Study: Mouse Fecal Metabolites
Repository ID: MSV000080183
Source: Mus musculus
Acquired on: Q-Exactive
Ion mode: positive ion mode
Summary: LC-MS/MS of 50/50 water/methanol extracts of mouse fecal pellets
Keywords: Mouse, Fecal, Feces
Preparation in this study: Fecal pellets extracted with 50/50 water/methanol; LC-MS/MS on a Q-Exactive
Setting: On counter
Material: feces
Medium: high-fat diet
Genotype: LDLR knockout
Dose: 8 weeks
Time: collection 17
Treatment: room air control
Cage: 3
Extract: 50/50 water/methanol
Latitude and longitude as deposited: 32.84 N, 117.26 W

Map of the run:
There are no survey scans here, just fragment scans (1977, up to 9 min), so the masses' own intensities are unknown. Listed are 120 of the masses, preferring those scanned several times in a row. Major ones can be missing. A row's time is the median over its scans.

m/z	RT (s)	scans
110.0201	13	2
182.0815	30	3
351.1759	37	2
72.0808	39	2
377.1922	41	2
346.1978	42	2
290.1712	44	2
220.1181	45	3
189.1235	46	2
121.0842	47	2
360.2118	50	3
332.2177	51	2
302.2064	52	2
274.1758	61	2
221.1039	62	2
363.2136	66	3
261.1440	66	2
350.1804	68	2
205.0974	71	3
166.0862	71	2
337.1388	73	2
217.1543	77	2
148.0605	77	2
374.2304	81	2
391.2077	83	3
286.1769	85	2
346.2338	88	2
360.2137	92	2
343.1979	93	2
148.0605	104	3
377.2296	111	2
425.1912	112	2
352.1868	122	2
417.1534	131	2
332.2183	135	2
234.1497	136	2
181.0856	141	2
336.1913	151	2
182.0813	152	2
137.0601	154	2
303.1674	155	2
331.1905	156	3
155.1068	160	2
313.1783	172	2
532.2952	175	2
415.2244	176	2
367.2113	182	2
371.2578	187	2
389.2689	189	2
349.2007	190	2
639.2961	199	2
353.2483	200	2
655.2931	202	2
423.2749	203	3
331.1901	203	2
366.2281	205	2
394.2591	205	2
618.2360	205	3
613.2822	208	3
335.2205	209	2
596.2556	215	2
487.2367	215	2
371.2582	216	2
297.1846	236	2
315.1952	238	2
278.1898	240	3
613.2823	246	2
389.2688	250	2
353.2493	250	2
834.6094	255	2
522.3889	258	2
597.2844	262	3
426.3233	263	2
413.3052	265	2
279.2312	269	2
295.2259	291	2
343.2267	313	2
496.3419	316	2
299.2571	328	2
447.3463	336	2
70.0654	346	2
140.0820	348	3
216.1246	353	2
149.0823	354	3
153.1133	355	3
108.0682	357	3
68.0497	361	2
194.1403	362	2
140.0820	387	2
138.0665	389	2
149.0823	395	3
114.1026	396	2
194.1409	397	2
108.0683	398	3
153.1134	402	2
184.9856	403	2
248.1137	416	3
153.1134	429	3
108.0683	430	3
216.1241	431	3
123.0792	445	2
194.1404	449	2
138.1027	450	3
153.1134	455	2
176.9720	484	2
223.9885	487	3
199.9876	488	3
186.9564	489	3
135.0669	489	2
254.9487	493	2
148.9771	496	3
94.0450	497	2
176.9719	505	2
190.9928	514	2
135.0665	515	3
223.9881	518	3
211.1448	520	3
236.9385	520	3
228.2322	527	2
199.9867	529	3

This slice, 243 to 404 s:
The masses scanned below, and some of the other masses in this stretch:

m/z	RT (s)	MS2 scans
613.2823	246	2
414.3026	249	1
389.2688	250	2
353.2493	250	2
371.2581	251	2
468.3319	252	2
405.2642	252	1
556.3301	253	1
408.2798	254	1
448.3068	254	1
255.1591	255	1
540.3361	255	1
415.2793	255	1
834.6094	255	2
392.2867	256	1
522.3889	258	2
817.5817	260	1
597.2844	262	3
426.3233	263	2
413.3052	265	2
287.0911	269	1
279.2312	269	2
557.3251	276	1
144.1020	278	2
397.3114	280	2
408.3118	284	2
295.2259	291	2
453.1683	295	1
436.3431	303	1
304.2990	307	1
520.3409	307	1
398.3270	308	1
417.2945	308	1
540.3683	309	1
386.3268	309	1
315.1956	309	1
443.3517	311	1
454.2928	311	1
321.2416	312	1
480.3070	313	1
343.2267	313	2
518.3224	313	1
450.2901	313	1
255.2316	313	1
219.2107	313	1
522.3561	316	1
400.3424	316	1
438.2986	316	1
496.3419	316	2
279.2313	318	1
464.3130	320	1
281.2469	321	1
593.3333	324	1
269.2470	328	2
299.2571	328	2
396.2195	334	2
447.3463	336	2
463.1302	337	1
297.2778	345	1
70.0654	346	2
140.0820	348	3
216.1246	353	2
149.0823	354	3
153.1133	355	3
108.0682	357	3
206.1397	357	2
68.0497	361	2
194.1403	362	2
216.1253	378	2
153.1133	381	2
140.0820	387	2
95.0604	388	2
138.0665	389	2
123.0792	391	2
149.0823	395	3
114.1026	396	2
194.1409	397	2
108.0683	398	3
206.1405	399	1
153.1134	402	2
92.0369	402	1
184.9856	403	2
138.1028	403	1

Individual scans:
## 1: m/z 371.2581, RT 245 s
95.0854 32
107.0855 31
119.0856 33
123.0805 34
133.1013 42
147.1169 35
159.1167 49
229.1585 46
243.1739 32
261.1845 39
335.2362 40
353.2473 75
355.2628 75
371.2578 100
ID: Composition C24H35O3+; not identified further. Likely class: Steroids and steroid derivatives.
Peaks:
  371.2578: C24H35O3+ (precursor)
  353.2473: C24H33O2+ loss of H2O
  335.2362: C24H31O+ loss of 2 H2O
  261.1845: C17H25O2+ loss of C7H10O
  243.1739: C17H23O+ loss of C7H12O2
  229.1585: C16H21O+ loss of C8H14O2
  159.1167: C12H15+
  147.1169: C11H15+
  133.1013: C10H13+
  123.0805: C8H11O+
  119.0856: C9H11+
  107.0855: C8H11+
  95.0854: C7H11+

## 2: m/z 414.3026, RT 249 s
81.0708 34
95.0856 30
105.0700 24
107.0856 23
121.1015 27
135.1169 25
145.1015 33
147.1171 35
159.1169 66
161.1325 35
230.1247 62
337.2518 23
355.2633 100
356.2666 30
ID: Tentatively Glycoursodeoxycholic acid, CC(CCC(=O)NCC(=O)O)C1CCC2C3C(O)CC4CC(O)CCC4(C)C3CCC12C or a related isomer (C26H43NO5, [M+H-2H2O]+). Likely class: Steroids and steroid derivatives.
Peaks:
  355.2633: C24H35O2+ loss of C2H5NO
  337.2518: C24H33O+ loss of C2H7NO2
  161.1325: C12H17+
  159.1169: C12H15+
  147.1171: C11H15+
  145.1015: C11H13+
  135.1169: C10H15+
  121.1015: C9H13+
  107.0856: C8H11+
  105.0700: C8H9+
  95.0856: C7H11+
  81.0708: C6H9+
Ranked candidates:
  Glycoursodeoxycholic acid, CC(CCC(=O)NCC(=O)O)C1CCC2C3C(O)CC4CC(O)CCC4(C)C3CCC12C as [M+H-2H2O]+ (0.20)
  Glycohyodeoxycholic acid, CC(CCC(=O)NCC(=O)O)C1CCC2C3CC(O)C4CC(O)CCC4(C)C3CCC12C as [M+H-2H2O]+ (0.08)
  CC(CCC(=O)O)C1CCC2C3C(O)CC4CC(OC(=O)CN)CCC4(C)C3CCC12C as [M+H-2H2O]+ (0.07)
  CC(CCC(=O)NCC(=O)O)C1CCC2C3CC=C4CC(O)CCC4(C)C3CCC12C as [M+H-H2O]+ (0.04)
  something else (0.61)

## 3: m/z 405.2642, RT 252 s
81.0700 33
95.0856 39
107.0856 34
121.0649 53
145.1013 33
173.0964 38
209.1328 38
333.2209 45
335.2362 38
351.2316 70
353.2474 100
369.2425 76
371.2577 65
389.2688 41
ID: Likely formula C24H36O5 ([M+H]+, ion C24H37O5+). Likely class: Steroids and steroid derivatives.
Peaks:
  369.2425: C24H33O3+ loss of 2 H2O
  351.2316: C24H31O2+ loss of 3 H2O
  333.2209: C24H29O+
  209.1328: C16H17+
  173.0964: C12H13O+
  145.1013: C11H13+
  121.0649: C8H9O+
  107.0856: C8H11+
  95.0856: C7H11+
  81.0700: C6H9+
Ranked candidates for C24H36O5 [M+H]+:
  7beta-hydroxy-3,12-dioxo-5beta-cholan-24-oate, CC(CCC(=O)O)C1CCC2C3C(O)CC4CC(=O)CCC4(C)C3CC(=O)C12C (0.12)
  3alpha,12alpha-Dihydroxy-6-oxo-5beta-chol-7-en-24-oic Acid, CC(CCC(=O)O)C1CCC2C3=CC(=O)C4CC(O)CCC4(C)C3CC(O)C21C (0.04)
  something else (0.84)

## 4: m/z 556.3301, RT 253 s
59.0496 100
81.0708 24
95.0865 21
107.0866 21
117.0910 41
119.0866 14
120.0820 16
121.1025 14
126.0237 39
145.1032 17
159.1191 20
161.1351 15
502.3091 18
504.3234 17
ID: Tentative composition C29H50NO7S+.
Peaks:
  161.1351: C9H21S+
  120.0820: C8H10N+
  119.0866: C9H11+
  117.0910: C6H13O2+
  107.0866: C8H11+
  95.0865: C7H11+
  81.0708: C6H9+
  59.0496: C3H7O+

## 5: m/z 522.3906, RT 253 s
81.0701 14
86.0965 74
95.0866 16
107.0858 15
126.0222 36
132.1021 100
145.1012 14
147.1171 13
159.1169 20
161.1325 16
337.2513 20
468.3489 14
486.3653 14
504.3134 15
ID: Small ions: 161.1325 C12H17+, 159.1169 C12H15+, 147.1171 C11H15+, 145.1012 C11H13+, 107.0858 C8H11+, 95.0866 C7H11+, 86.0965 C5H12N+, 81.0701 C6H9+. No confident formula. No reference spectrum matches.

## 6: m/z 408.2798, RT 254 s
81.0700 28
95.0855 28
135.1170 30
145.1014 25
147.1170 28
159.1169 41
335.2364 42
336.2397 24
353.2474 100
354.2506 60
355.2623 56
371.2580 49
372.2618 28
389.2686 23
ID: Tentative composition C24H39O5+. What was isolated is the M+1 isotope of that ion.

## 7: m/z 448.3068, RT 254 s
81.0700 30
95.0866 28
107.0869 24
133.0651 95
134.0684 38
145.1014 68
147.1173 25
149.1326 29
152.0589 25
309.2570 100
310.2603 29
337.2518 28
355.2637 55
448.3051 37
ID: Likely formula C26H41NO5 ([M+H]+, ion C26H42NO5+). Likely class: Steroids and steroid derivatives.
Peaks:
  448.3051: C26H42NO5+ (precursor)
  355.2637: C24H35O2+ loss of C2H7NO3
  337.2518: C24H33O+
  309.2570: C23H33+ loss of C3H9NO5
  149.1326: C11H17+
  147.1173: C11H15+
  145.1014: C11H13+
  133.0651: C9H9O+
  95.0866: C7H11+
  81.0700: C6H9+
Ranked candidates for C26H41NO5 [M+H]+:
  CC(CCC(=O)NCC(=O)O)C1CCC2C3CCC4CC(O)CCC4(C)C3CC(=O)C12C (in silico) (0.15)
  something else (0.85)

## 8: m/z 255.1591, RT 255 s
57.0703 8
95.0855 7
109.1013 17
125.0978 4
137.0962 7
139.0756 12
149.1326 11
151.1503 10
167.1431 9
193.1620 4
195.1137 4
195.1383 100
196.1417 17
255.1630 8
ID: Likely formula C14H22O4 ([M+H]+, ion C14H23O4+).
Peaks:
  195.1383: C12H19O2+ loss of C2H4O2
  167.1431: C11H19O+ loss of C3H4O3
  149.1326: C11H17+ loss of C3H6O4
  139.0756: C8H11O2+ loss of C6H12O2
  137.0962: C9H13O+ loss of C5H10O3
  109.1013: C8H13+ loss of C6H10O4
  95.0855: C7H11+ loss of C7H12O4
  57.0703: C4H9+ loss of C10H14O4

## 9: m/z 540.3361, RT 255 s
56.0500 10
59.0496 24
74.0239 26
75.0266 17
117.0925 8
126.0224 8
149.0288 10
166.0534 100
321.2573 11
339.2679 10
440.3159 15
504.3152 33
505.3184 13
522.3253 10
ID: Tentative composition C29H50NO6S+.
Peaks:
  522.3253: C29H48NO5S+ loss of H2O
  504.3152: C29H46NO4S+ loss of 2 H2O
  440.3159: C28H42NO3+
  339.2679: C24H35O+
  166.0534: C5H12NO3S+
  149.0288: C8H7NS+•
  126.0224: C2H8NO3S+
  75.0266: C3H7S+
  74.0239: C2H4NO2+
  59.0496: C3H7O+
  56.0500: C3H6N+

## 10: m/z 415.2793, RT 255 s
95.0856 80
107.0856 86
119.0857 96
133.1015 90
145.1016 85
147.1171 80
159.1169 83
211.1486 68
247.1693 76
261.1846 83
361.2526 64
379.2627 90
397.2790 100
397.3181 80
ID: Tentative composition C24H40NaO4+. A better scan would help confirm this.
Peaks:
  247.1693: C16H23O2+ loss of C8H17NaO2
  211.1486: C16H19+
  159.1169: C12H15+
  147.1171: C11H15+
  145.1016: C11H13+
  133.1015: C10H13+
  119.0857: C9H11+
  107.0856: C8H11+
  95.0856: C7H11+
Ranked candidates for C24H40O4 [M+Na]+:
  ChenoDeoxyCholic acid, CC(CCC(=O)O)C1CCC2C3C(O)CC4CC(O)CCC4(C)C3CCC12C (0.16)
  Deoxycholic acid, CC(CCC(=O)O)C1CCC2C3CCC4CC(O)CCC4(C)C3CC(O)C12C (0.05)
  something else (0.79)

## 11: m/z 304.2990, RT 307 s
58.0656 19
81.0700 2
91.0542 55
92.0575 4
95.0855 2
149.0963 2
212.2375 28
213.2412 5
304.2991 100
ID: Benzododecinium, CCCCCCCCCCCC[N+](C)(C)Cc1ccccc1 or a close isomer (C21H38N, [M]+). Likely class: Benzene and substituted derivatives.
Peaks:
  304.2991: C21H38N+ (precursor)
  212.2375: C14H30N+ loss of C7H8
  91.0542: C7H7+
  58.0656: C3H8N+

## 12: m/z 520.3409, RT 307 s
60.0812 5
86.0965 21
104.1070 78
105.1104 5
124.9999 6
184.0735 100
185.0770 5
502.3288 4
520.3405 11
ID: LPC 18:2, C26H50NO7P, [M+H]+; lysophosphatidylcholine by its class-specific fragments.
Peaks:
  520.3405: C26H51NO7P+ (precursor)
  184.0735: C5H15NO4P+
  124.9999: C2H6O4P+
  104.1070: C5H14NO+
  86.0965: C5H12N+
  60.0812: C3H10N+

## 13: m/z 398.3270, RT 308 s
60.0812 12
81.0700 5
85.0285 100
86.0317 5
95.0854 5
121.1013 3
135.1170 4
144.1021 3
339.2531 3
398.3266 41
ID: [M+H]+ of CAR 16:1, C23H43NO4 (rule-based lipid annotation). The chain is known only by its carbons and double bonds.
Peaks:
  398.3266: C23H44NO4+ (precursor)
  95.0854: C7H11+
  85.0285: C4H5O2+
  81.0700: C6H9+
  60.0812: C3H10N+

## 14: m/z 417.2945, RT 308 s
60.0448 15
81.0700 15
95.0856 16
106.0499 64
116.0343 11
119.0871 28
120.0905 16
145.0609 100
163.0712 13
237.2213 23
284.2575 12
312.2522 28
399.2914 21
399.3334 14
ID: Likely formula C21H40N2O6 ([M+H]+, ion C21H41N2O6+). Likely class: Carboxylic acids and derivatives.
Peaks:
  312.2522: C18H34NO3+ loss of C3H7NO3
  284.2575: C17H34NO2+ loss of C4H7NO4
  237.2213: C16H29O+ loss of C5H12N2O5
  163.0712: C5H11N2O4+
  145.0609: C5H9N2O3+
  116.0343: C4H6NO3+
  106.0499: C3H8NO3+
  95.0856: C7H11+
  81.0700: C6H9+
  60.0448: C2H6NO+
Ranked candidates for C21H40N2O6 [M+H]+:
  CCCCCCCCCCCCCC(O)CC(=O)NCC(=O)NC(CO)C(=O)O (in silico) (0.15)
  CC(C)CCCCCCCCCCC(O)CC(=O)NCC(=O)NC(CO)C(=O)O (in silico) (0.06)
  something else (0.79)

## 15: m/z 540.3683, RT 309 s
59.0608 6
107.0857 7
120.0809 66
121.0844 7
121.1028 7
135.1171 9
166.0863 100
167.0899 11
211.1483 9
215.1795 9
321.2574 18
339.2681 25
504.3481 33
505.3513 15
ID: Level 2: Phe-DCA | C33H49NO5 | [M+H]+ | CC(CCC(=O)NC(Cc1ccccc1)C(=O)O)C1CCC2C3CCC4CC(O)CCC4(C)C3CC(O)C12C The isomer Phe-HDCA (CC(CCC(=O)NC(Cc1ccccc1)C(=O)O)C1CCC2C3CC(O)C4CC(O)CCC4(C)C3CCC12C) fits about as well.
Peaks:
  504.3481: C33H46NO3+ loss of 2 H2O
  339.2681: C24H35O+
  321.2574: C24H33+
  215.1795: C16H23+
  211.1483: C16H19+
  166.0863: C9H12NO2+
  135.1171: C10H15+
  120.0809: C8H10N+
  107.0857: C8H11+

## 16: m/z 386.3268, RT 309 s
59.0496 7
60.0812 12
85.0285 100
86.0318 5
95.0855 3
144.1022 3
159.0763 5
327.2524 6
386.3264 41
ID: Level 3: CAR 15:0 | C22H43NO4 | [M+H]+.
Peaks:
  386.3264: C22H44NO4+ (precursor)
  327.2524: C19H35O4+ loss of C3H9N
  85.0285: C4H5O2+
  60.0812: C3H10N+
  59.0496: C3H7O+

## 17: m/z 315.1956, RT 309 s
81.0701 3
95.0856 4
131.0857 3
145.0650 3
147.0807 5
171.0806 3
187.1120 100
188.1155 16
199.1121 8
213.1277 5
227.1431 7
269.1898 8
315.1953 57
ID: [M+H]+, C20H26O3, c12ccc(C(C)C)cc1C(=O)CC1C(C)(C(=O)O)CCCC21C, 1,4a-dimethyl-9-oxo-7-propan-2-yl-3,4,10,10a-tetrahydro-2H-phenanthrene-1-carboxylic acid [level 2] Regioisomers cannot be ruled out by MS2. Class: Lipids and lipid-like molecules / Prenol lipids.
Peaks:
  315.1953: C20H27O3+ (precursor)
  269.1898: C19H25O+ loss of CH2O2
  227.1431: C16H19O+ loss of C4H8O2
  213.1277: C15H17O+ loss of C5H10O2
  199.1121: C14H15O+ loss of C6H12O2
  187.1120: C13H15O+ loss of C7H12O2
  171.0806: C12H11O+ loss of C8H16O2
  147.0807: C10H11O+ loss of C10H16O2
  145.0650: C10H9O+ loss of C10H18O2
  131.0857: C10H11+ loss of C10H16O3

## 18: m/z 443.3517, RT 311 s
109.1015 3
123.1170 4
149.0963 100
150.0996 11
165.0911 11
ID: Composition C29H47O3+; not identified further. Likely class: Prenol lipids.
Peaks:
  165.0911: C10H13O2+
  149.0963: C10H13O+
  123.1170: C9H15+

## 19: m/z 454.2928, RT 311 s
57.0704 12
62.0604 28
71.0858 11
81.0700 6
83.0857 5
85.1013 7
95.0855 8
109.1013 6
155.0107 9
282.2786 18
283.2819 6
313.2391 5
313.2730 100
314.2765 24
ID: LPE 16:0, C21H44NO7P, [M+H]+; lysophosphatidylethanolamine by its class-specific fragments. The spectrum gives chain length, not branching or attachment site.
Peaks:
  313.2730: C19H37O3+ loss of C2H8NO4P
  313.2391: C18H33O4+
  282.2786: C18H36NO+ loss of C3H9O6P
  155.0107: C3H8O5P+
  109.1013: C8H13+
  95.0855: C7H11+
  85.1013: C6H13+
  83.0857: C6H11+
  81.0700: C6H9+
  71.0858: C5H11+
  62.0604: C2H8NO+
  57.0704: C4H9+

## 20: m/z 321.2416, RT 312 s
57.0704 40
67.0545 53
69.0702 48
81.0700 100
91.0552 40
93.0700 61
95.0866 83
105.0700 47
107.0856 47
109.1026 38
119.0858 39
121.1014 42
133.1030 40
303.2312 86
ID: Likely formula C20H32O3 ([M+H]+, ion C20H33O3+).
Peaks:
  303.2312: C20H31O2+ loss of H2O
  121.1014: C9H13+
  119.0858: C9H11+
  107.0856: C8H11+
  105.0700: C8H9+
  95.0866: C7H11+
  93.0700: C7H9+
  91.0552: C7H7+
  81.0700: C6H9+
  69.0702: C5H9+
  67.0545: C5H7+
  57.0704: C4H9+

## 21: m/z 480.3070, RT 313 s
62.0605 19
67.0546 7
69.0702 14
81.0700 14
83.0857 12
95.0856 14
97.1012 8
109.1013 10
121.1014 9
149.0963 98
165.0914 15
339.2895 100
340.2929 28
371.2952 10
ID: LPE 18:1, C23H46NO7P, [M+H]+; lysophosphatidylethanolamine by its class-specific fragments.
Peaks:
  339.2895: C21H39O3+ loss of C2H8NO4P
  165.0914: C10H13O2+
  149.0963: C10H13O+
  121.1014: C9H13+
  109.1013: C8H13+
  97.1012: C7H13+
  95.0856: C7H11+
  83.0857: C6H11+
  81.0700: C6H9+
  69.0702: C5H9+
  67.0546: C5H7+
  62.0605: C2H8NO+

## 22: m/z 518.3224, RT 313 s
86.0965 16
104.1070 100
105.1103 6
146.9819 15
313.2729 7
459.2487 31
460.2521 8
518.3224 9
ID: LPC 16:0, C24H50NO7P, [M+Na]+ (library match). Branching and the place of the chain on the backbone are not determined. Compound class: lysophosphatidylcholine.
Peaks:
  518.3224: C24H50NNaO7P+ (precursor)
  459.2487: C21H41NaO7P+ loss of C3H9N
  313.2729: C19H37O3+
  146.9819: C2H5NaO4P+
  104.1070: C5H14NO+
  86.0965: C5H12N+

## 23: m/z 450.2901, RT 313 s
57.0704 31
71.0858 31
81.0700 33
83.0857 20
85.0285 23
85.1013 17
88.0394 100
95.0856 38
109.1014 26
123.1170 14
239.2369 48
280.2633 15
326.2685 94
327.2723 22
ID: Likely formula C22H43NO6S ([M+H]+, ion C22H44NO6S+).
Peaks:
  326.2685: C19H36NO3+ loss of C3H8O3S
  280.2633: C18H34NO+ loss of C4H10O5S
  239.2369: C16H31O+
  123.1170: C9H15+
  109.1014: C8H13+
  95.0856: C7H11+
  88.0394: C3H6NO2+
  85.1013: C6H13+
  85.0285: C4H5O2+
  83.0857: C6H11+
  81.0700: C6H9+
  71.0858: C5H11+
  57.0704: C4H9+

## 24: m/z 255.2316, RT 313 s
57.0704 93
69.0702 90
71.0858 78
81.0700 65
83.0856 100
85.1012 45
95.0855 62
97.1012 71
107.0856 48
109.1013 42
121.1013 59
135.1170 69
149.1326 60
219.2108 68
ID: Composition C16H31O2+; not identified further. Likely class: Fatty Acyls.
Peaks:
  219.2108: C16H27+ loss of 2 H2O
  135.1170: C10H15+
  121.1013: C9H13+
  109.1013: C8H13+ loss of C8H18O2
  107.0856: C8H11+
  97.1012: C7H13+ loss of C9H18O2
  95.0855: C7H11+ loss of C9H20O2
  85.1012: C6H13+ loss of C10H18O2
  83.0856: C6H11+ loss of C10H20O2
  81.0700: C6H9+ loss of C10H22O2
  71.0858: C5H11+ loss of C11H20O2
  69.0702: C5H9+ loss of C11H22O2
  57.0704: C4H9+ loss of C12H22O2

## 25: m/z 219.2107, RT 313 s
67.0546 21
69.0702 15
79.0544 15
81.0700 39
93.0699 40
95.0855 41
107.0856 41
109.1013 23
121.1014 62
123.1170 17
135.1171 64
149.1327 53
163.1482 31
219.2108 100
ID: Composition C16H27+; not identified further.
Peaks:
  219.2108: C16H27+ (precursor)
  163.1482: C12H19+ loss of C4H8
  149.1327: C11H17+ loss of C5H10
  135.1171: C10H15+ loss of C6H12
  123.1170: C9H15+ loss of C7H12
  121.1014: C9H13+ loss of C7H14
  109.1013: C8H13+ loss of C8H14
  107.0856: C8H11+ loss of C8H16
  95.0855: C7H11+ loss of C9H16
  93.0699: C7H9+ loss of C9H18
  81.0700: C6H9+ loss of C10H18
  79.0544: C6H7+ loss of C10H20
  69.0702: C5H9+ loss of C11H18
  67.0546: C5H7+ loss of C11H20

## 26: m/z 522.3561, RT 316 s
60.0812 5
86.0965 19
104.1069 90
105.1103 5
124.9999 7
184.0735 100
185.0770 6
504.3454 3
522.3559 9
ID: Level 3: LPC 18:1 | C26H52NO7P | [M+H]+.
Peaks:
  522.3559: C26H53NO7P+ (precursor)
  184.0735: C5H15NO4P+
  124.9999: C2H6O4P+
  104.1069: C5H14NO+
  86.0965: C5H12N+
  60.0812: C3H10N+

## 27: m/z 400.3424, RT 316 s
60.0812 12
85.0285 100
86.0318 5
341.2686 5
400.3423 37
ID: Composition C23H46NO4+; not identified further. Likely class: Fatty Acyls.
Peaks:
  400.3423: C23H46NO4+ (precursor)
  341.2686: C20H37O4+ loss of C3H9N
  85.0285: C4H5O2+
  60.0812: C3H10N+

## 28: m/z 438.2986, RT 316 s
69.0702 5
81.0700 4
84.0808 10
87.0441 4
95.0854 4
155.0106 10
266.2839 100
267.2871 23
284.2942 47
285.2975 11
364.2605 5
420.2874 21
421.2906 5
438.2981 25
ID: Tentative: LPE O-16:1 (C21H44NO6P, [M+H]+). Class: ether lysophosphatidylethanolamine.
Peaks:
  438.2981: C21H45NO6P+ (precursor)
  420.2874: C21H43NO5P+ loss of H2O
  364.2605: C18H39NO4P+ loss of C3H6O2
  284.2942: C18H38NO+ loss of C3H7O5P
  266.2839: C18H36N+ loss of C3H9O6P
  155.0106: C3H8O5P+
  95.0854: C7H11+
  84.0808: C5H10N+
  81.0700: C6H9+

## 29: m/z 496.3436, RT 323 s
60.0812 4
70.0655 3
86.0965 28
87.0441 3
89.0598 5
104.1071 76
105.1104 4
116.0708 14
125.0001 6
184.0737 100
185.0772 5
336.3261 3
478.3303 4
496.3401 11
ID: Comes out with scan 22, and together they fit one molecule, C24H50NO7P, as [M+Na]+ there and [M+H]+ here. Lipid LPC 16:0 (C24H50NO7P, [M+H]+), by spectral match. Branching and the place of the chain on the backbone are not determined. Compound class: lysophosphatidylcholine.
Peaks:
  496.3401: C24H51NO7P+ (precursor)
  184.0737: C5H15NO4P+
  125.0001: C2H6O4P+
  104.1071: C5H14NO+
  86.0965: C5H12N+
  60.0812: C3H10N+

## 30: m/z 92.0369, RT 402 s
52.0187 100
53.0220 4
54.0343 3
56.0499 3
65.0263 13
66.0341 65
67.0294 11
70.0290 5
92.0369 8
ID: Neutral losses: HCN to 65.0263. Small ions: 52.0187 C3H2N+. No confident formula. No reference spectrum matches.

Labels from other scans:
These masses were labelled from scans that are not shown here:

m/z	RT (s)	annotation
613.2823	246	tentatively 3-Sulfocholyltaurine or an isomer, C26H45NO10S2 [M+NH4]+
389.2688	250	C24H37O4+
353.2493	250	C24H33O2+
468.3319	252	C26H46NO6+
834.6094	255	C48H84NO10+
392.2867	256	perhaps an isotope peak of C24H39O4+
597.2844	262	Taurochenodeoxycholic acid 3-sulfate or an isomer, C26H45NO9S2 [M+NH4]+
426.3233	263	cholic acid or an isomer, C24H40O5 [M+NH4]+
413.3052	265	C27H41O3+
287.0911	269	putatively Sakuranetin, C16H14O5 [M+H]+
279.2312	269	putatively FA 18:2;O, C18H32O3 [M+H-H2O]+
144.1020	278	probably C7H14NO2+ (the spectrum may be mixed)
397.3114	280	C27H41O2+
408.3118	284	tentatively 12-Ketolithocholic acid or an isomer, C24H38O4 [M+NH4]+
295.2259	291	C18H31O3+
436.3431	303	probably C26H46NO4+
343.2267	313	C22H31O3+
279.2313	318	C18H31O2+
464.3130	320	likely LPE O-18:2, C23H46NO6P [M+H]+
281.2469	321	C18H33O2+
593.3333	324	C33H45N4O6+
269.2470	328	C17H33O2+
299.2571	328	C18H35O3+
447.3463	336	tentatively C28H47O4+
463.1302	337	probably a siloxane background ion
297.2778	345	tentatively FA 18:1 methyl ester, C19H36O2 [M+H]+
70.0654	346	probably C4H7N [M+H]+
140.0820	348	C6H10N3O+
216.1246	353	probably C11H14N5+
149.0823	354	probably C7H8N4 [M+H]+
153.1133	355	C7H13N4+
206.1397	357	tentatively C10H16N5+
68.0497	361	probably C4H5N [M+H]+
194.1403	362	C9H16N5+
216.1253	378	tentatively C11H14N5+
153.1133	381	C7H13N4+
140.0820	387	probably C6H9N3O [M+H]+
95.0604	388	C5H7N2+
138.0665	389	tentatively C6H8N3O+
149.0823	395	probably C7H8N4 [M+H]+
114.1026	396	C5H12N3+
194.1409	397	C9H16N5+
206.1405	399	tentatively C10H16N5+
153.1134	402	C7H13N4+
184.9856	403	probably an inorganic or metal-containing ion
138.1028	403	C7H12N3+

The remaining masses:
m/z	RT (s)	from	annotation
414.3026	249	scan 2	tentatively Glycoursodeoxycholic acid or an isomer, C26H43NO5 [M+H-2H2O]+
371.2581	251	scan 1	C24H35O3+
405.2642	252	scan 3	probably C24H36O5 [M+H]+
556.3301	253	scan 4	tentatively C29H50NO7S+
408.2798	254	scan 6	perhaps an isotope peak of C24H39O5+
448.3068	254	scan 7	probably C26H41NO5 [M+H]+
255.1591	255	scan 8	probably C14H22O4 [M+H]+
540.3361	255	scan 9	tentatively C29H50NO6S+
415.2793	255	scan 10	tentatively C24H40NaO4+
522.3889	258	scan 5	unknown
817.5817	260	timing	probably [2M+H]+ of the molecule that gives 426.3233 (cholic acid or an isomer)
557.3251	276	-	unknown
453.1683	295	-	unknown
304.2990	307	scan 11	Benzododecinium or an isomer, C21H38N [M]+, usually a lab contaminant
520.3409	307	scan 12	LPC 18:2, C26H50NO7P [M+H]+
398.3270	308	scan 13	CAR 16:1, C23H43NO4 [M+H]+
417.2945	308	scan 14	probably C21H40N2O6 [M+H]+
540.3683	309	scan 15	putatively Phe-DCA or an isomer, C33H49NO5 [M+H]+
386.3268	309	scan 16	CAR 15:0, C22H43NO4 [M+H]+
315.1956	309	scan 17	putatively 1,4a-dimethyl-9-oxo-7-propan-2-yl-3,4,10,10a-tetrahydro-2H-phenanthrene-1-carboxylic acid, C20H26O3 [M+H]+
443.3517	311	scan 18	C29H47O3+
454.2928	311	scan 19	LPE 16:0, C21H44NO7P [M+H]+
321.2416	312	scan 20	probably C20H32O3 [M+H]+
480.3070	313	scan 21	LPE 18:1, C23H46NO7P [M+H]+
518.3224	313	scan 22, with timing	probably [M+Na]+ of the molecule that gives 496.3419 (putatively LPC 16:0)
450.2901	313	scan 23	probably C22H43NO6S [M+H]+
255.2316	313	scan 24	C16H31O2+
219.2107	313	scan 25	C16H27+
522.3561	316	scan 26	LPC 18:1, C26H52NO7P [M+H]+
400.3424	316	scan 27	C23H46NO4+
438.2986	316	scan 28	tentatively LPE O-16:1 or an isomer, C21H44NO6P [M+H]+
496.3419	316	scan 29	putatively LPC 16:0, C24H50NO7P [M+H]+
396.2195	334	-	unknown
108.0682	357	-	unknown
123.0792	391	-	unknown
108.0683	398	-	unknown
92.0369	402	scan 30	unknown

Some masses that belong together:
- At 263 s, 2 masses probably come from one molecule, cholic acid or an isomer (C24H40O5): 426.3233 [M+NH4]+ and 817.5817 [2M+H]+.
- At 316 s, 2 masses probably come from one molecule, putatively LPC 16:0 (C24H50NO7P): 496.3419 [M+H]+ and 518.3224 [M+Na]+.